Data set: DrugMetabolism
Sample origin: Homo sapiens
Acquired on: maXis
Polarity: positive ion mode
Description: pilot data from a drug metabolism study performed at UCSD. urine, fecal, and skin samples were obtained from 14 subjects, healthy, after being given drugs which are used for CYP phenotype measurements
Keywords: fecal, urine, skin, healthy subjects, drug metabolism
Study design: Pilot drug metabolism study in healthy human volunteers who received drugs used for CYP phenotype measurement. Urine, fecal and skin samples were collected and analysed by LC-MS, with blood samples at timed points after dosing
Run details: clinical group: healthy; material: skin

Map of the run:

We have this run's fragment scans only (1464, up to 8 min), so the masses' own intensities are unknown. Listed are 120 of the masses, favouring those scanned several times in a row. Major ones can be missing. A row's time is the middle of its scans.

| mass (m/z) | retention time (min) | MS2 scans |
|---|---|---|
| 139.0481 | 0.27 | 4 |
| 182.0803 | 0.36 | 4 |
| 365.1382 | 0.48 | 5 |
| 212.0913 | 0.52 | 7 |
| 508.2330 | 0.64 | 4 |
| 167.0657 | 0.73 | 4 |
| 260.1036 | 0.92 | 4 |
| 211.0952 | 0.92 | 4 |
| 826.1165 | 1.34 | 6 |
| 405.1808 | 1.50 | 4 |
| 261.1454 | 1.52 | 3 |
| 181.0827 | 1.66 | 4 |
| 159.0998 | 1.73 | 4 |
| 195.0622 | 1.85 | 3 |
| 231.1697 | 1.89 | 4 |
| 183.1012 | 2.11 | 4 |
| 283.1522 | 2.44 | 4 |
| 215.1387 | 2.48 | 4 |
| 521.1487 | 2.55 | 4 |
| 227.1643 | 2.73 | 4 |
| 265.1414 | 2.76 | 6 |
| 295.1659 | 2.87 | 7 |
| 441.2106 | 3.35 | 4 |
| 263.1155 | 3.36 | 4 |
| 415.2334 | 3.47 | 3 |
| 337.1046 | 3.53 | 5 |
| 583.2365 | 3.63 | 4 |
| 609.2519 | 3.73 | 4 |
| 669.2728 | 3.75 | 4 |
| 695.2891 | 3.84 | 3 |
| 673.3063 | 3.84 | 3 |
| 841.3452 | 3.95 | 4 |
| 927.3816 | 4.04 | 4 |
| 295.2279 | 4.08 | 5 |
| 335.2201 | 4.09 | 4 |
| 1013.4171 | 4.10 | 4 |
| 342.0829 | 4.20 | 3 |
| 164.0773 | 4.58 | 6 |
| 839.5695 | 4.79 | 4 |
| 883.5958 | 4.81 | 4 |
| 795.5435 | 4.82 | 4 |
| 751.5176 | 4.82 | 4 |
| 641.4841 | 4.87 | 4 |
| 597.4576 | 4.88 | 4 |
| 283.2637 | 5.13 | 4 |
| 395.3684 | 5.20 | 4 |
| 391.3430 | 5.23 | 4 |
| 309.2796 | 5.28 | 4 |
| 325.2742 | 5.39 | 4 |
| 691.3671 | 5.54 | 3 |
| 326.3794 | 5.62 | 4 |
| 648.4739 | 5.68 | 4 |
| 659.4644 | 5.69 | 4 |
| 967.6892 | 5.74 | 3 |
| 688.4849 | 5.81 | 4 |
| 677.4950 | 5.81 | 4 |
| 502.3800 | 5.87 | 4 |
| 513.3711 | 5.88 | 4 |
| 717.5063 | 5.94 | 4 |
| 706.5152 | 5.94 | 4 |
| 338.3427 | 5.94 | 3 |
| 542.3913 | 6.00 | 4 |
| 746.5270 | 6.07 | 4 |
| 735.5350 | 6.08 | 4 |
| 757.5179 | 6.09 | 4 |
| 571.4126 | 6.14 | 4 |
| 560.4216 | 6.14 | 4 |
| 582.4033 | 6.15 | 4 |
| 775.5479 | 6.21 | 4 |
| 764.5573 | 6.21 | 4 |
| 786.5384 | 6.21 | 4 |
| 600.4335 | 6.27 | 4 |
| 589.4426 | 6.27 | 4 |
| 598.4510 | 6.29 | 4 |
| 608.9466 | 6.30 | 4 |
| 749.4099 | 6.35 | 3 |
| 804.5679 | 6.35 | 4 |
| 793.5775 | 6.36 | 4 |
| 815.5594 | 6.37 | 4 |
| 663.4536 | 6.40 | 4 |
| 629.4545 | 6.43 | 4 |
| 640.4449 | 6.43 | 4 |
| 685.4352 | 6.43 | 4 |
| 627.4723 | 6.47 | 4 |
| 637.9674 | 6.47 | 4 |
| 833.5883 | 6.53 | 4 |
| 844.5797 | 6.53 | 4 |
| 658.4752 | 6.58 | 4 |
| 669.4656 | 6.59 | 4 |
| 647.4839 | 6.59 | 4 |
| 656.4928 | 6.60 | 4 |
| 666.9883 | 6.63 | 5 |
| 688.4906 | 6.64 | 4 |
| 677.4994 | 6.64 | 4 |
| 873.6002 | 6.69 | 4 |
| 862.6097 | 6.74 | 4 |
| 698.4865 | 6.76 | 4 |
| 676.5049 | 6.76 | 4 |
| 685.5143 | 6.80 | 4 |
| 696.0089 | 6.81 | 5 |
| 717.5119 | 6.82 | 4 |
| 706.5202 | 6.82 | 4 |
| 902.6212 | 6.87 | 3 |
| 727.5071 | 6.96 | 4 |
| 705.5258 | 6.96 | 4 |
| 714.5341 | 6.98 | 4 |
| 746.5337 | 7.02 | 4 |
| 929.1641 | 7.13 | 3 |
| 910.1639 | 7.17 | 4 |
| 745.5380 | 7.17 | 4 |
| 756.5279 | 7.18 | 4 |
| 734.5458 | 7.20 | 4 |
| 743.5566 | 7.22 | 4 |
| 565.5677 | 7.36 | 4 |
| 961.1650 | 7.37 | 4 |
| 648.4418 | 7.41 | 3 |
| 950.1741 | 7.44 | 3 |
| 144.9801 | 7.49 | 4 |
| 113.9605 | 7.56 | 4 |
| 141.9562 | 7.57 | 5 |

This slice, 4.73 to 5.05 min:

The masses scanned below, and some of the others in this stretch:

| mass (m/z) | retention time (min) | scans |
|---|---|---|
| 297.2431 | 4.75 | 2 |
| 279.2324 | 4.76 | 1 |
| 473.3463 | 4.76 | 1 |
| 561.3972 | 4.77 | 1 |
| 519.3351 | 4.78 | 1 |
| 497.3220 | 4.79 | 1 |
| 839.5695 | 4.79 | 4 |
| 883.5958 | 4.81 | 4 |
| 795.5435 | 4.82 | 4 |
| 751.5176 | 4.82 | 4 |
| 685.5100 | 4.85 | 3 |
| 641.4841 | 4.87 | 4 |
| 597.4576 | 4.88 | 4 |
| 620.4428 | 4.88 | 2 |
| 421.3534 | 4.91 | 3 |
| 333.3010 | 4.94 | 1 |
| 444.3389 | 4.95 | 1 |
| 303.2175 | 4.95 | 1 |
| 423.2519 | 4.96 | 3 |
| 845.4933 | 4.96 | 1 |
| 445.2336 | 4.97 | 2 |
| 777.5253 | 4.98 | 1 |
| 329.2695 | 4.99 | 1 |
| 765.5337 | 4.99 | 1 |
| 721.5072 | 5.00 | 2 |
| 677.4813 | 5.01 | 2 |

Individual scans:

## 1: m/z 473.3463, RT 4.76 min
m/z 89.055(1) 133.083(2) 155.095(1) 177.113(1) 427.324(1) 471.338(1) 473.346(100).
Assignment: Ion formula probably C26H49O7+. A better scan would help confirm this.

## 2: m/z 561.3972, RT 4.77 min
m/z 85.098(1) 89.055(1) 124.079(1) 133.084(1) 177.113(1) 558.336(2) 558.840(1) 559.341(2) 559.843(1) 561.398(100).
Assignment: Ion formula probably C28H58NaO9+.

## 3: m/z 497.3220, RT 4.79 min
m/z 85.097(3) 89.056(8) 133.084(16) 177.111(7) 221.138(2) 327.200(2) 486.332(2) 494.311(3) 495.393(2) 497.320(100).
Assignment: No formula scored well. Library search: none.

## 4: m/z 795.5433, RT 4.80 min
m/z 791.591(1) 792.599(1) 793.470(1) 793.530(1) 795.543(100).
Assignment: Ion formula probably C39H80NaO14+. This ion alone may not settle the call.

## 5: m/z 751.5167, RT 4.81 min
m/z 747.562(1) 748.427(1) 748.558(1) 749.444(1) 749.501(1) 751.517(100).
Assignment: The ion is C37H76NaO13+. This ion alone may not settle the call.

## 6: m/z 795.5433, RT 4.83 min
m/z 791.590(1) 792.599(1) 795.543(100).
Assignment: Ion formula probably C39H80NaO14+. This ion alone may not settle the call.

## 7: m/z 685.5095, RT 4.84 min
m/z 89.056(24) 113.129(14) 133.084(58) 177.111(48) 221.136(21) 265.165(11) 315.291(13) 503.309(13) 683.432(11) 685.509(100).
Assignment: Tentatively CCCCCCCCCCCCCOCCOCCOCCOCCOCCOCCOCCOCCOCCOCCOCCO or a related isomer (C35H72O12, [M+H]+). Class: Organooxygen compounds.
Ranked candidates for C35H72O12 [M+H]+: CCCCCCCCCCCCCOCCOCCOCCOCCOCCOCCOCCOCCOCCOCCOCCO 0.37 | CC(C)CCCCCCCCCCOCCOCCOCCOCCOCCOCCOCCOCCOCCOCCOCCO 0.04 | something else 0.59
Fragment ions: 133.084 C6H13O3+ | 177.111 C8H17O4+ | 221.136 C10H21O5+ | 265.165 C12H25O6+ | 315.291 C19H39O3+ | 503.309 C22H47O12+ | 685.509 C35H73O12+ precursor

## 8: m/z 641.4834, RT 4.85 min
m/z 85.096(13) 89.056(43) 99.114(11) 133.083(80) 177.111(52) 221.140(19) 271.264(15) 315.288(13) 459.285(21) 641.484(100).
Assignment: Ion formula probably C33H69O11+. A better scan would help confirm this.

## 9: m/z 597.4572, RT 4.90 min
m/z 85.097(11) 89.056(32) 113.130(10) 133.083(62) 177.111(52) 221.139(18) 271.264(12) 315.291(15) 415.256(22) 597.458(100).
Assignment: Ion C31H65O10+, likely [M+H]+ of C31H64O10; structure open. Class: Organooxygen compounds.
Ranked candidates for C31H64O10 [M+H]+: CCCCCCCCCCCCCOCCOCCOCCOCCOCCOCCOCCOCCOCCO 0.35 | CCCCCCCCCCC(C)COCCOCCOCCOCCOCCOCCOCCOCCOCCO 0.04 | CC(C)CCCCCCCCCCOCCOCCOCCOCCOCCOCCOCCOCCOCCO 0.04 | CCCCCCCC(CCCCC)OCCOCCOCCOCCOCCOCCOCCOCCOCCO 0.03 | something else 0.54
Fragment ions: 177.111 C8H17O4+ | 221.139 C10H21O5+ | 271.264 C17H35O2+ | 315.291 C19H39O3+ | 415.256 C18H39O10+ | 597.458 C31H65O10+ precursor

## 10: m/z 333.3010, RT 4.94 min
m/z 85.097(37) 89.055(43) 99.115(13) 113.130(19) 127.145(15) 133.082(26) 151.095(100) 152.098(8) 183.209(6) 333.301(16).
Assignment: Ion formula probably C19H41O4+. A better scan would help confirm this.

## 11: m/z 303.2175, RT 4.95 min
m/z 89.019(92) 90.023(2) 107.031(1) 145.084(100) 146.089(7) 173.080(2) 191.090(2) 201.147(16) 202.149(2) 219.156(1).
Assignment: [M+H]+ of C16H30O5, probably dibutyl 2-butoxybutanedioate, CCCCOC(=O)CC(OCCCC)C(=O)OCCCC.
Ranked candidates for C16H30O5 [M+H]+: dibutyl 2-butoxybutanedioate, CCCCOC(=O)CC(OCCCC)C(=O)OCCCC 0.72 | bis(2-methylpropyl) 2-(2-methylpropoxy)butanedioate, CC(C)COC(=O)CC(OCC(C)C)C(=O)OCC(C)C 0.03 | something else 0.25
Fragment ions: 145.084 C7H13O3+ | 201.147 C11H21O3+

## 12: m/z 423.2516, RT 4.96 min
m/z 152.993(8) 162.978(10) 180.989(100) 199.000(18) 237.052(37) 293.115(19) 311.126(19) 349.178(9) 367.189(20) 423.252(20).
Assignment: [M+H]+ of C20H39O7P, probably dibutyl 2-dibutoxyphosphorylbutanedioate, CCCCOC(=O)CC(C(=O)OCCCC)P(=O)(OCCCC)OCCCC.
Ranked candidates for C20H39O7P [M+H]+: dibutyl 2-dibutoxyphosphorylbutanedioate, CCCCOC(=O)CC(C(=O)OCCCC)P(=O)(OCCCC)OCCCC 0.76 | something else 0.24
Fragment ions: 152.993 C3H6O5P+ | 162.978 C4H4O5P+ | 180.989 C4H6O6P+ | 237.052 C8H14O6P+ | 293.115 C12H22O6P+ | 311.126 C12H24O7P+ | 349.178 C16H30O6P+ (C4H10O lost) | 367.189 C16H32O7P+ (C4H8 lost) | 423.252 C20H40O7P+ precursor

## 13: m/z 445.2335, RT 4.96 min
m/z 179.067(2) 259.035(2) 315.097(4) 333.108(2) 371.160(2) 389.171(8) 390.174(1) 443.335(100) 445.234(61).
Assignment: Comes out with scan 12, and the two masses fit one molecule, C20H39O7P, as [M+H]+ there and [M+Na]+ here. The ion is then C20H39NaO7P+.

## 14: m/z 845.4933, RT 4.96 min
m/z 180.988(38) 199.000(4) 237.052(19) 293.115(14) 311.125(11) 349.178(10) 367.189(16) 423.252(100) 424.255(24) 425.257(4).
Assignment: Elutes with scan 12, and the two masses fit one molecule, C20H39O7P, as [M+H]+ there and [2M+H]+ here. So this ion is probably C40H79O14P2+.
Fragment ions: 180.988 C4H6O6P+

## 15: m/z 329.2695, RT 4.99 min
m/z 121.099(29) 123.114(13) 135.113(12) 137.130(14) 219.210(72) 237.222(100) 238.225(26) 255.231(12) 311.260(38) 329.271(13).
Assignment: Likely the lipid MG 16:1 (C19H36O4, [M+H]+).
Fragment ions: 121.099 C9H13+ | 137.130 C10H17+ | 219.210 C16H27+ | 237.222 C16H29O+ (C3H8O3 lost) | 255.231 C16H31O2+ (C3H6O2 lost)

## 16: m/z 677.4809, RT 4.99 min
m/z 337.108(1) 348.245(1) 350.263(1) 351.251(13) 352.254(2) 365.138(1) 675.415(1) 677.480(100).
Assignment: Ion C34H70NaO11+, likely [M+Na]+ of C34H70O11; structure open. This ion alone may not settle the call.

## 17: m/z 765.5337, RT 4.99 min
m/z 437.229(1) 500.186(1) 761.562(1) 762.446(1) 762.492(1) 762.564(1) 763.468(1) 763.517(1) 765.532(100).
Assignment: Ion formula probably C42H79NaO8P+. This ion alone may not settle the call.

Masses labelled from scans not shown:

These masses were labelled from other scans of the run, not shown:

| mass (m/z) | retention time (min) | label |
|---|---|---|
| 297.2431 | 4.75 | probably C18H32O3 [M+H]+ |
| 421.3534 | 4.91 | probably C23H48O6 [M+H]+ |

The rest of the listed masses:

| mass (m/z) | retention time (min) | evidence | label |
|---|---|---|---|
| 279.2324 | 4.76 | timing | probably [M+H-H2O]+ of the molecule that gives 297.2431 (C18H32O3) |
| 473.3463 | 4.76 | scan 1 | tentatively C26H49O7+ |
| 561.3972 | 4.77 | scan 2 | tentatively C28H58NaO9+ |
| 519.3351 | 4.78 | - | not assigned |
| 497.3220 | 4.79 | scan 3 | not assigned |
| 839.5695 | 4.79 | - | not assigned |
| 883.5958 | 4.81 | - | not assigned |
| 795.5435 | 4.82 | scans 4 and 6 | tentatively C39H80NaO14+ |
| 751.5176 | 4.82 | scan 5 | probably C37H76NaO13+ |
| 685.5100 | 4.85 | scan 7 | tentatively CCCCCCCCCCCCCOCCOCCOCCOCCOCCOCCOCCOCCOCCOCCOCCO or an isomer, C35H72O12 [M+H]+, usually a lab contaminant |
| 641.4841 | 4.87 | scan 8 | tentatively C33H69O11+ |
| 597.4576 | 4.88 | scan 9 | probably C31H64O10 [M+H]+ |
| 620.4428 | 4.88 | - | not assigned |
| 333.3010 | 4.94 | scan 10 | tentatively C19H41O4+ |
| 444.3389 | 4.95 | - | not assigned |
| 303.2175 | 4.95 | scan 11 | likely dibutyl 2-butoxybutanedioate, C16H30O5 [M+H]+, usually a lab contaminant |
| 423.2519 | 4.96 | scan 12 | likely dibutyl 2-dibutoxyphosphorylbutanedioate, C20H39O7P [M+H]+, usually a lab contaminant |
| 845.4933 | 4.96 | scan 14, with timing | probably [2M+H]+ of the molecule that gives 423.2519 (likely dibutyl 2-dibutoxyphosphorylbutanedioate), usually a lab contaminant |
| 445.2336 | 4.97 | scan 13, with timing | probably [M+Na]+ of the molecule that gives 423.2519 (likely dibutyl 2-dibutoxyphosphorylbutanedioate), usually a lab contaminant |
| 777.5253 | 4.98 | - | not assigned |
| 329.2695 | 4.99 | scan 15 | likely MG 16:1, C19H36O4 [M+H]+ |
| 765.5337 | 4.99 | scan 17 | tentatively C42H79NaO8P+ |
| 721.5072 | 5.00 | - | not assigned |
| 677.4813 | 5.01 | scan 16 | probably C34H70O11 [M+Na]+ |

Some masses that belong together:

- At 4.75 min, 2 masses probably come from one molecule, C18H32O3: 297.2431 [M+H]+ and 279.2324 [M+H-H2O]+.
- At 4.96 min, 3 masses probably come from one molecule, likely dibutyl 2-dibutoxyphosphorylbutanedioate (C20H39O7P), usually a lab contaminant: 423.2519 [M+H]+, 445.2336 [M+Na]+ and 845.4933 [2M+H]+.